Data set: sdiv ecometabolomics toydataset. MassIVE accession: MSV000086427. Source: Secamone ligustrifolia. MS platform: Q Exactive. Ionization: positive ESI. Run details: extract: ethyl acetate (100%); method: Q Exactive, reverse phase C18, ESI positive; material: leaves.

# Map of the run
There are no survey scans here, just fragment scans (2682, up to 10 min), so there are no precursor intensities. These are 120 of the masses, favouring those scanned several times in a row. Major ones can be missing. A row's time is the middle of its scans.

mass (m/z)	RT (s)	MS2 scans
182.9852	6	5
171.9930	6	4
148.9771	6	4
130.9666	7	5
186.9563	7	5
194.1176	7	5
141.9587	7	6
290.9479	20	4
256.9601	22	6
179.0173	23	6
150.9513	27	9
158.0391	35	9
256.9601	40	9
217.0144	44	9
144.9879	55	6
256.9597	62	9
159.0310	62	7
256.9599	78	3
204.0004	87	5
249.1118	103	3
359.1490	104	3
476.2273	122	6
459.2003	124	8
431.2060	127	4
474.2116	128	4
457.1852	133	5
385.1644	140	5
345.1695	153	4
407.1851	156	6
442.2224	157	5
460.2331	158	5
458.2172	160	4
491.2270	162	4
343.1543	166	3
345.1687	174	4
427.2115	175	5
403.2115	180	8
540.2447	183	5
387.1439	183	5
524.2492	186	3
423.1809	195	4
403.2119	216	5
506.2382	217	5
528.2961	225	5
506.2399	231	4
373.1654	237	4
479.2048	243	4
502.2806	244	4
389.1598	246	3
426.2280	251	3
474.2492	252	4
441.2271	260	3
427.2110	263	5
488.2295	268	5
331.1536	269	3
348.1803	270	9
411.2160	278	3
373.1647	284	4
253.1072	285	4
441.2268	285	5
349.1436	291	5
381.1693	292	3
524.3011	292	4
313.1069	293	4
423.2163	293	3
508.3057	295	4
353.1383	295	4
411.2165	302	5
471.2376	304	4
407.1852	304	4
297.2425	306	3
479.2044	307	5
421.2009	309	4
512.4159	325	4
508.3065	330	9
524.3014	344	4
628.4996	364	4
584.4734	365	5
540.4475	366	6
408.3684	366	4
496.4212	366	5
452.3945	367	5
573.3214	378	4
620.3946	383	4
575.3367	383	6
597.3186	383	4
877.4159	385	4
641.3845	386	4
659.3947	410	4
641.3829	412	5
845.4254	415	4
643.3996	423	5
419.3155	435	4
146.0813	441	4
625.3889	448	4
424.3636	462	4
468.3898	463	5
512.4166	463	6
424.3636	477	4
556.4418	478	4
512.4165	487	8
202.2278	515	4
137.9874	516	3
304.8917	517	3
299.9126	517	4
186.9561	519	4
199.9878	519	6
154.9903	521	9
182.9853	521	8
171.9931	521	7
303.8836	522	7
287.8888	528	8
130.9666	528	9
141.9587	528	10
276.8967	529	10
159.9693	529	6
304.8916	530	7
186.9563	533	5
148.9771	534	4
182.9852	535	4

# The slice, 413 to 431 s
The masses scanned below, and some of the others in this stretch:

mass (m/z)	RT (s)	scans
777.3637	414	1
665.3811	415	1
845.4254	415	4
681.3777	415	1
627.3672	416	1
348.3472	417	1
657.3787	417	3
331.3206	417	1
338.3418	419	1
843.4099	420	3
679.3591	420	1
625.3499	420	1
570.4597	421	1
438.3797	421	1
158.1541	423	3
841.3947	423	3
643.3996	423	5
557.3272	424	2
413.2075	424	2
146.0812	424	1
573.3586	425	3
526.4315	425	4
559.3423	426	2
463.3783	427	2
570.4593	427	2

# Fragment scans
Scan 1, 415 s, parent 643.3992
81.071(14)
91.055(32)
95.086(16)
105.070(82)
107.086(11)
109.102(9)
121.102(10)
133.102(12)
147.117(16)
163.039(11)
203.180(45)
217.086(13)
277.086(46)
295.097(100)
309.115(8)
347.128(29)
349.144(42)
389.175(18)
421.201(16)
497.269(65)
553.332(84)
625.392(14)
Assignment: Precursor loses H2O to 625.392. Ranked ion formulas (unconfirmed): C41H55O6+ 0.90. Top candidate: [M+H]+ of C41H54O6. If C41H55O6+: assigned product ions: 625.392 C41H53O5+, 553.332 C37H45O4+, 497.269 C33H37O4+, 389.175 C25H25O4+, 349.144 C22H21O4+, 347.128 C22H19O4+, 309.115 C19H17O4+, 295.097 C18H15O4+, 277.086 C18H13O3+, 217.086 C13H13O3+, 203.180 C15H23+, 163.039 C9H7O3+, 147.117 C11H15+, 133.102 C10H13+, 121.102 C9H13+, 109.102 C8H13+, 107.086 C8H11+, 105.070 C8H9+, 95.086 C7H11+, 91.055 C7H7+, 81.071 C6H9+. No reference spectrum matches.

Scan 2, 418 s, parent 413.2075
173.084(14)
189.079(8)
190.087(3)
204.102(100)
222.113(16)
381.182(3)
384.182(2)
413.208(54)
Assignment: [M+H]+ of C23H28N2O5; best candidate, uncertain: Reserpiline, COC(=O)C1=COC(C)C2CN3CCc4c([nH]c5cc(OC)c(OC)cc45)C3CC12.
Fragment ions: 413.208 = C23H29N2O5+ precursor | 222.113 = C12H16NO3+ (loss of C11H13NO2) | 204.102 = C12H14NO2+ | 173.084 = C11H11NO+•
Chance of each structure for C23H28N2O5 [M+H]+: Reserpiline, COC(=O)C1=COC(C)C2CN3CCc4c([nH]c5cc(OC)c(OC)cc45)C3CC12 0.59 | other 0.41

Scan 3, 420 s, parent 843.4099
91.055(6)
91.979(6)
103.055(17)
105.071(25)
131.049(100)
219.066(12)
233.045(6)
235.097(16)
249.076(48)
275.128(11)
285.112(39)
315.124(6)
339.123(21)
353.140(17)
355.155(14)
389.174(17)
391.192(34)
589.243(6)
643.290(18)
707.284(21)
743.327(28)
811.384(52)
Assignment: Low-mass fragments fit 105.071 C8H9+, 103.055 C8H7+, 91.055 C7H7+. Formula: undetermined. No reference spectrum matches.

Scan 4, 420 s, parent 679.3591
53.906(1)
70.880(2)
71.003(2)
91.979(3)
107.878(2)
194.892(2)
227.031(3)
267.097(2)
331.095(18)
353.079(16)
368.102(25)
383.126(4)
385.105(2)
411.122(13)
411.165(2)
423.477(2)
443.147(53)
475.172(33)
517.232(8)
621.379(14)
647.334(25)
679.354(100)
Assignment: Precursor loses CH4O to 647.334. Ranked ion formulas (unconfirmed): C38H51N2O9+ 0.15. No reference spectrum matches.

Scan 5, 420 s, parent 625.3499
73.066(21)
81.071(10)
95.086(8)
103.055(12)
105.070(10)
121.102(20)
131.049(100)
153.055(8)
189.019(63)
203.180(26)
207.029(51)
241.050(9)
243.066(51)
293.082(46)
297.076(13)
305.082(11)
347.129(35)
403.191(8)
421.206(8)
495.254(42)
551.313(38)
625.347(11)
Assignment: Low-mass fragments fit 153.055 C8H9O3+, 121.102 C9H13+, 105.070 C8H9+, 103.055 C8H7+, 95.086 C7H11+, 81.071 C6H9+, 73.066 C4H9O+. Formula: undetermined. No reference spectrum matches.

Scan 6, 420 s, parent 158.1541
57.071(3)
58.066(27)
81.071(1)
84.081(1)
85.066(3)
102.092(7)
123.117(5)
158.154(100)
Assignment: Likely 2,2,6,6-Tetramethyl-4-piperidinol, CC1(C)CC(O)CC(C)(C)N1 (C9H19NO, [M+H]+).
Fragment ions: 158.154 = C9H20NO+ precursor | 123.117 = C9H15+ (loss of H2O + NH3) | 102.092 = C5H12NO+ (loss of C4H8) | 85.066 = C5H9O+ (loss of C4H11N) | 58.066 = C3H8N+ (loss of C6H12O) | 57.071 = C4H9+ (loss of C5H11NO)
Chance of each structure for C9H19NO [M+H]+: 2,2,6,6-Tetramethyl-4-piperidinol, CC1(C)CC(O)CC(C)(C)N1 0.77 | other 0.23

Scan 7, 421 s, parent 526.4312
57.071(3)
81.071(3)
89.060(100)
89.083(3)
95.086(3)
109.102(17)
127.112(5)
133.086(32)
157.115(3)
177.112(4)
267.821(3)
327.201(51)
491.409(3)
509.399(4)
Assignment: Likely formula C27H56O8 ([M+NH4]+, ion C27H60NO8+).
Fragment ions: 327.201 = C14H31O8+ (loss of C13H29N) | 127.112 = C8H15O+ | 109.102 = C8H13+
Chance of each structure for C27H56O8 [M+NH4]+: CCCCCCCCCCCCCOCCOCCOCCOCCOCCOCCOCCO 0.19 | CCCCCCCCCCCC(C)OCCOCCOCCOCCOCCOCCOCCO (in silico) 0.10 | other 0.71

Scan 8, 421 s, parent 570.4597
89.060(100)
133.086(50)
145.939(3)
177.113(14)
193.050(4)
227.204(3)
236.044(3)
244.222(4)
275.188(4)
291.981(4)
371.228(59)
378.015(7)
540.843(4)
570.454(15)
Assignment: Likely formula C29H60O9 ([M+NH4]+, ion C29H64NO9+). Class: Organooxygen compounds.
Fragment ions: 570.454 = C29H64NO9+ precursor | 371.228 = C16H35O9+ (loss of C13H29N) | 177.113 = C8H17O4+ | 133.086 = C6H13O3+ | 89.060 = C4H9O2+
Chance of each structure for C29H60O9 [M+NH4]+: CCCCCCCCCCCC(C)OCCOCCOCCOCCOCCOCCOCCOCCO 0.26 | CCCCCCCCCCCCCOCCOCCOCCOCCOCCOCCOCCOCCO 0.14 | CCCCCCCCCCC(CC)OCCOCCOCCOCCOCCOCCOCCOCCO (in silico) 0.04 | CCCCCCC(CCCCCC)OCCOCCOCCOCCOCCOCCOCCOCCO (in silico) 0.03 | other 0.53

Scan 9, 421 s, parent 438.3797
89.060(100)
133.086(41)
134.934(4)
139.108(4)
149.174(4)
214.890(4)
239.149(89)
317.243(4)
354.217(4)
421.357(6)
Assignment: Likely formula C23H48O6 ([M+NH4]+, ion C23H52NO6+).
Fragment ions: 239.149 = C10H23O6+ (loss of C13H29N)
Chance of each structure for C23H48O6 [M+NH4]+: 2-[2-[2-[2-(2-tridecoxyethoxy)ethoxy]ethoxy]ethoxy]ethanol, CCCCCCCCCCCCCOCCOCCOCCOCCOCCO 0.13 | CCCCCCCCCCCC(C)OCCOCCOCCOCCOCCO (in silico) 0.08 | CCCCCCCC(CCCCC)OCCOCCOCCOCCOCCO 0.03 | other 0.76

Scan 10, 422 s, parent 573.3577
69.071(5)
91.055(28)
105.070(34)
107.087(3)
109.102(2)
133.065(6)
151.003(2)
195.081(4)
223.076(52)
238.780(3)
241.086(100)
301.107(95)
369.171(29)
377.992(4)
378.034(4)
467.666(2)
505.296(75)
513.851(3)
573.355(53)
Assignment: Precursor loses C5H8 to 505.296. Ranked ion formulas (unconfirmed): C37H49O5+ 0.79. If C37H49O5+: assigned product ions: 505.296 C32H41O5+, 369.171 C22H25O5+, 301.107 C17H17O5+, 241.086 C15H13O3+, 223.076 C15H11O2+, 133.065 C9H9O+, 105.070 C8H9+, 91.055 C7H7+, 69.071 C5H9+. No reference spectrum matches.

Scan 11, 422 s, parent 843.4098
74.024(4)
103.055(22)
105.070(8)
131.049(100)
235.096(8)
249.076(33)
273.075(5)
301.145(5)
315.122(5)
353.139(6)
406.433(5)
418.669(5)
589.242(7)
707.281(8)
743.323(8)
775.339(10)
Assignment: Low-mass fragments fit 105.070 C8H9+, 103.055 C8H7+. Formula: undetermined. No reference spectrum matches.

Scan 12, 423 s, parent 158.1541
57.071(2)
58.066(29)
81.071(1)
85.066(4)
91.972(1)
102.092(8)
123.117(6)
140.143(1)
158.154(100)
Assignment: Likely 2,2,6,6-Tetramethyl-4-piperidinol, CC1(C)CC(O)CC(C)(C)N1 (C9H19NO, [M+H]+).
Fragment ions: 158.154 = C9H20NO+ precursor | 123.117 = C9H15+ (loss of H2O + NH3) | 102.092 = C5H12NO+ (loss of C4H8) | 85.066 = C5H9O+ (loss of C4H11N) | 58.066 = C3H8N+ (loss of C6H12O) | 57.071 = C4H9+ (loss of C5H11NO)
Chance of each structure for C9H19NO [M+H]+: 2,2,6,6-Tetramethyl-4-piperidinol, CC1(C)CC(O)CC(C)(C)N1 0.77 | other 0.23

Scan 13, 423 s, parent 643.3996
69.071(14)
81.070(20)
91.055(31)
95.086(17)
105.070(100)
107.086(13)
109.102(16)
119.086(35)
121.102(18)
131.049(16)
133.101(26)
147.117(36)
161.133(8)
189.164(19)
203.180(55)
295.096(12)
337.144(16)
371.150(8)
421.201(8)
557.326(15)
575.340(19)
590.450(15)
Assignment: Precursor loses C5H8 to 575.340. Ranked ion formulas (unconfirmed): C41H55O6+ 0.85. Top candidate: [M+H]+ of C41H54O6. If C41H55O6+: assigned ions: 575.340 C36H47O6+, 371.150 C21H23O6+, 337.144 C21H21O4+, 203.180 C15H23+, 189.164 C14H21+, 161.133 C12H17+, 147.117 C11H15+, 133.101 C10H13+, 131.049 C9H7O+, 121.102 C9H13+, 119.086 C9H11+, 109.102 C8H13+, 107.086 C8H11+, 105.070 C8H9+, 95.086 C7H11+, 91.055 C7H7+, 81.070 C6H9+, 69.071 C5H9+. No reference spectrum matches.

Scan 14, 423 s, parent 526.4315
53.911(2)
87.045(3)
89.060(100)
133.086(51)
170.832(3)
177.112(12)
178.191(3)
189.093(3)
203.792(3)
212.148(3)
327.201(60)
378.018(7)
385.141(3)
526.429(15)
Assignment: Likely formula C27H56O8 ([M+NH4]+, ion C27H60NO8+).
Chance of each structure for C27H56O8 [M+NH4]+: CCCCCCCCCCCCCOCCOCCOCCOCCOCCOCCOCCO 0.19 | CCCCCCCCCCCC(C)OCCOCCOCCOCCOCCOCCOCCO (in silico) 0.10 | other 0.71

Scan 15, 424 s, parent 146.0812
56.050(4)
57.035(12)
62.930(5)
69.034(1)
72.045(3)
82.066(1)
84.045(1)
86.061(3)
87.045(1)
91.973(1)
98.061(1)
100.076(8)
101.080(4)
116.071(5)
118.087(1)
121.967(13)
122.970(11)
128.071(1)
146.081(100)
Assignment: Likely formula C6H11NO3 ([M+H]+, ion C6H12NO3+).
Fragment ions: 146.081 = C6H12NO3+ precursor | 128.071 = C6H10NO2+ (loss of H2O) | 118.087 = C5H12NO2+ (loss of CO) | 116.071 = C5H10NO2+ (loss of CH2O) | 100.076 = C5H10NO+ (loss of CH2O2) | 98.061 = C5H8NO+ (loss of CH4O2) | 87.045 = C4H7O2+ (loss of C2H5NO) | 86.061 = C4H8NO+ (loss of C2H4O2) | 84.045 = C4H6NO+ (loss of C2H6O2) | 82.066 = C5H8N+ (loss of CH2O2 + H2O) | 72.045 = C3H6NO+ (loss of C3H6O2) | 69.034 = C4H5O+ (loss of C2H7NO2) | 57.035 = C3H5O+ (loss of C3H7NO2) | 56.050 = C3H6N+ (loss of C3H6O3)

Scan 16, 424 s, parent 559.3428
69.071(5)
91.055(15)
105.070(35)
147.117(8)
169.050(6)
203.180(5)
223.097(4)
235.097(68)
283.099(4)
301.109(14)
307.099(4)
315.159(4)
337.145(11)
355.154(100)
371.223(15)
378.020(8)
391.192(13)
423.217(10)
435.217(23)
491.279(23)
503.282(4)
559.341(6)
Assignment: Low-mass fragments fit 169.050 C8H9O4+, 147.117 C11H15+, 105.070 C8H9+, 91.055 C7H7+. Ranked ion formulas (unconfirmed): C36H47O5+ 0.33. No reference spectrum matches.

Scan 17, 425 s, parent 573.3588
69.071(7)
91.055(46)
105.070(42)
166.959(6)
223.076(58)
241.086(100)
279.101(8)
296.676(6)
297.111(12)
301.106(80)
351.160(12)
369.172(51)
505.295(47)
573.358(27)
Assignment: Low-mass fragments fit 105.070 C8H9+, 91.055 C7H7+. Often a marker: 91.055 (benzyl or tropylium); isomers are possible. Formula: undetermined. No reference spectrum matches.

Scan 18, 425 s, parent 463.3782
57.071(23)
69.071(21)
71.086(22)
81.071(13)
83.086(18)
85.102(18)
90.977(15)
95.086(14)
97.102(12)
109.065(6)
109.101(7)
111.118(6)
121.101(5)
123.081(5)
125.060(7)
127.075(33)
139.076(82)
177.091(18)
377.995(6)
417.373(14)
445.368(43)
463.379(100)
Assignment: Ion formula C29H51O4+; adduct and structure open.
Fragment ions: 463.379 = C29H51O4+ precursor | 445.368 = C29H49O3+ (loss of H2O) | 177.091 = C11H13O2+ | 139.076 = C8H11O2+ | 127.075 = C7H11O2+ | 125.060 = C7H9O2+ | 123.081 = C8H11O+ | 121.101 = C9H13+ | 111.118 = C8H15+ | 109.101 = C8H13+ | 109.065 = C7H9O+ | 97.102 = C7H13+ | 95.086 = C7H11+ | 85.102 = C6H13+ | 83.086 = C6H11+ | 81.071 = C6H9+ | 71.086 = C5H11+ | 69.071 = C5H9+ | 57.071 = C4H9+

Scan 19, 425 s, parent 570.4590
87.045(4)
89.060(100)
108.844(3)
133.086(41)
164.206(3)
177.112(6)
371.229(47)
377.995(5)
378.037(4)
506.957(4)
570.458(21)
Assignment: Likely formula C29H60O9 ([M+NH4]+, ion C29H64NO9+).
Fragment ions: 570.458 = C29H64NO9+ precursor | 371.229 = C16H35O9+ (loss of C13H29N) | 177.112 = C8H17O4+ | 133.086 = C6H13O3+ | 89.060 = C4H9O2+ | 87.045 = C4H7O2+
Chance of each structure for C29H60O9 [M+NH4]+: CCCCCCCCCCCC(C)OCCOCCOCCOCCOCCOCCOCCOCCO 0.26 | CCCCCCCCCCCCCOCCOCCOCCOCCOCCOCCOCCOCCO 0.14 | CCCCCCCCCCC(CC)OCCOCCOCCOCCOCCOCCOCCOCCO (in silico) 0.04 | CCCCCCC(CCCCCC)OCCOCCOCCOCCOCCOCCOCCOCCO (in silico) 0.03 | other 0.53

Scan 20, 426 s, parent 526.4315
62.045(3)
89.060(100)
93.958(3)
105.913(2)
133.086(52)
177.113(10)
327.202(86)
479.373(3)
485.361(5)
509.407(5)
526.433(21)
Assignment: Likely formula C27H56O8 ([M+NH4]+, ion C27H60NO8+). Class: Organooxygen compounds.
Fragment ions: 526.433 = C27H60NO8+ precursor | 509.407 = C27H57O8+ (loss of NH3) | 327.202 = C14H31O8+ (loss of C13H29N)
Chance of each structure for C27H56O8 [M+NH4]+: CCCCCCCCCCCCCOCCOCCOCCOCCOCCOCCOCCO 0.19 | CCCCCCCCCCCC(C)OCCOCCOCCOCCOCCOCCOCCO (in silico) 0.10 | other 0.71

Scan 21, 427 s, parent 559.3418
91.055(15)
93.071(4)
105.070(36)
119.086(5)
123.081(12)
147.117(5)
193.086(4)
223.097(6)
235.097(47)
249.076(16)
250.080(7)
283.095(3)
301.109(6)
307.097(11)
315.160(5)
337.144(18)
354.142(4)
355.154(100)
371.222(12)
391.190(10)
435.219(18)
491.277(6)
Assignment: Low-mass fragments fit 123.081 C8H11O+, 105.070 C8H9+, 91.055 C7H7+. Often a marker: 91.055 (benzyl or tropylium); isomers are possible. Formula: undetermined. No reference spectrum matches.

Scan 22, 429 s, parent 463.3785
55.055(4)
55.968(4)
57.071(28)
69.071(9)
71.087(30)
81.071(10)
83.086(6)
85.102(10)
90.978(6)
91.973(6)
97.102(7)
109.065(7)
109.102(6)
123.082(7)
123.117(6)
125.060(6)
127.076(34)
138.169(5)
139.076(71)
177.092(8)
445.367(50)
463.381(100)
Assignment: Ion formula C29H51O4+; adduct and structure open.
Fragment ions: 463.381 = C29H51O4+ precursor | 177.092 = C11H13O2+ | 139.076 = C8H11O2+ | 127.076 = C7H11O2+ | 125.060 = C7H9O2+ | 123.117 = C9H15+ | 123.082 = C8H11O+ | 109.102 = C8H13+ | 109.065 = C7H9O+ | 97.102 = C7H13+ | 85.102 = C6H13+ | 83.086 = C6H11+ | 81.071 = C6H9+ | 71.087 = C5H11+ | 69.071 = C5H9+ | 57.071 = C4H9+ | 55.055 = C4H7+
Chance of each structure for C29H50O4 [M+H]+: CC1=C(C)C(=O)C2(CCC(C)(O)CCCC(C)CCCC(C)CCCC(C)C)OC2(C)C1=O 0.13 | Alpha-Tocospiro A, CC(=O)C1(O)C(C)=C(C)C(=O)C12CCC(C)(CCCC(C)CCCC(C)CCCC(C)C)O2 0.13 | CC1=C(CCC(C)(O)CCCC(C)CCCC(C)CCCC(C)C)C(=O)C2(C)OC2(C)C1=O 0.10 | CC1=C2CCC(C)(CCCC(C)CCCC(C)CCCC(C)C)OC23OC3(C)C(C)(O)C1=O 0.08 | CC1=C(C)C(=O)C2(C)OC(C)(CCCC(C)CCCC(C)CCCC(C)C)CCC2(O)C1=O 0.07 | other 0.49

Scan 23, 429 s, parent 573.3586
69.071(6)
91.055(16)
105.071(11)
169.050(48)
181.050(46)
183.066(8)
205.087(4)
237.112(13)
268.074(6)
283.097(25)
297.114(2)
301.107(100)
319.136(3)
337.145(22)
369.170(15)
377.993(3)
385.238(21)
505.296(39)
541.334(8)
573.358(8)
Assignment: Low-mass fragments fit 105.071 C8H9+, 91.055 C7H7+. Often a marker: 91.055 (benzyl or tropylium); isomers are possible. Ranked ion formulas (unconfirmed): C37H49O5+ 0.34. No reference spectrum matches.

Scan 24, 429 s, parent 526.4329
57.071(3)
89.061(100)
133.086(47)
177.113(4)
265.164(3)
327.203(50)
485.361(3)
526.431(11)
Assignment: Likely formula C27H56O8 ([M+NH4]+, ion C27H60NO8+). Class: Organooxygen compounds.
Fragment ions: 526.431 = C27H60NO8+ precursor | 327.203 = C14H31O8+ (loss of C13H29N)
Chance of each structure for C27H56O8 [M+NH4]+: CCCCCCCCCCCCCOCCOCCOCCOCCOCCOCCOCCO 0.19 | CCCCCCCCCCCC(C)OCCOCCOCCOCCOCCOCCOCCO (in silico) 0.10 | other 0.71

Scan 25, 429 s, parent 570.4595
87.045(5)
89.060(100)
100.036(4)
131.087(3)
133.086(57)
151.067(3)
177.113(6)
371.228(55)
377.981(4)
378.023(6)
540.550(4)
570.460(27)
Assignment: Likely formula C29H60O9 ([M+NH4]+, ion C29H64NO9+).
Fragment ions: 570.460 = C29H64NO9+ precursor | 371.228 = C16H35O9+ (loss of C13H29N) | 177.113 = C8H17O4+ | 133.086 = C6H13O3+ | 89.060 = C4H9O2+ | 87.045 = C4H7O2+
Chance of each structure for C29H60O9 [M+NH4]+: CCCCCCCCCCCC(C)OCCOCCOCCOCCOCCOCCOCCOCCO 0.26 | CCCCCCCCCCCCCOCCOCCOCCOCCOCCOCCOCCOCCO 0.14 | CCCCCCCCCCC(CC)OCCOCCOCCOCCOCCOCCOCCOCCO (in silico) 0.04 | CCCCCCC(CCCCCC)OCCOCCOCCOCCOCCOCCOCCOCCO (in silico) 0.03 | other 0.53

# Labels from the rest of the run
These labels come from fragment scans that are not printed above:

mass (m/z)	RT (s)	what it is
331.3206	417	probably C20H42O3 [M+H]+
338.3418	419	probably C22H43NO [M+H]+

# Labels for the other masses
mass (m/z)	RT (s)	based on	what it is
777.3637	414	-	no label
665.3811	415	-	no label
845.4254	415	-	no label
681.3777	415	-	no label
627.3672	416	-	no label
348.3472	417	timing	probably [M+NH4]+ of the molecule that gives 331.3206 (C20H42O3)
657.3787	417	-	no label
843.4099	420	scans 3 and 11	no label
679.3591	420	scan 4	no label
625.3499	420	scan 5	no label
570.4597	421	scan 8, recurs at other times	probably C29H60O9 [M+NH4]+ (perhaps background, or a peak's tail)
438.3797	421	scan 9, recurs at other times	probably C23H48O6 [M+NH4]+ (perhaps background, or a peak's tail)
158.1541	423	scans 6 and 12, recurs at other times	likely 2,2,6,6-Tetramethyl-4-piperidinol, C9H19NO [M+H]+, usually a lab contaminant (perhaps background, or a peak's tail)
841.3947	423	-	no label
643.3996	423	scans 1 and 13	no label
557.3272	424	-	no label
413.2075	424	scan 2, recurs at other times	tentatively Reserpiline, C23H28N2O5 [M+H]+ (perhaps background, or a peak's tail)
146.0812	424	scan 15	probably C6H11NO3 [M+H]+
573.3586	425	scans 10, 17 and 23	no label
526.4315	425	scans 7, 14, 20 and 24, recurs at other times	probably C27H56O8 [M+NH4]+ (perhaps background, or a peak's tail)
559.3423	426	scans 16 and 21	no label
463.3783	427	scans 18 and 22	C29H51O4+
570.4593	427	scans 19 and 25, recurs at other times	probably C29H60O9 [M+NH4]+ (perhaps background, or a peak's tail)

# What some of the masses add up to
- At 417 s, 2 masses probably come from one molecule, C20H42O3: 331.3206 [M+H]+ and 348.3472 [M+NH4]+.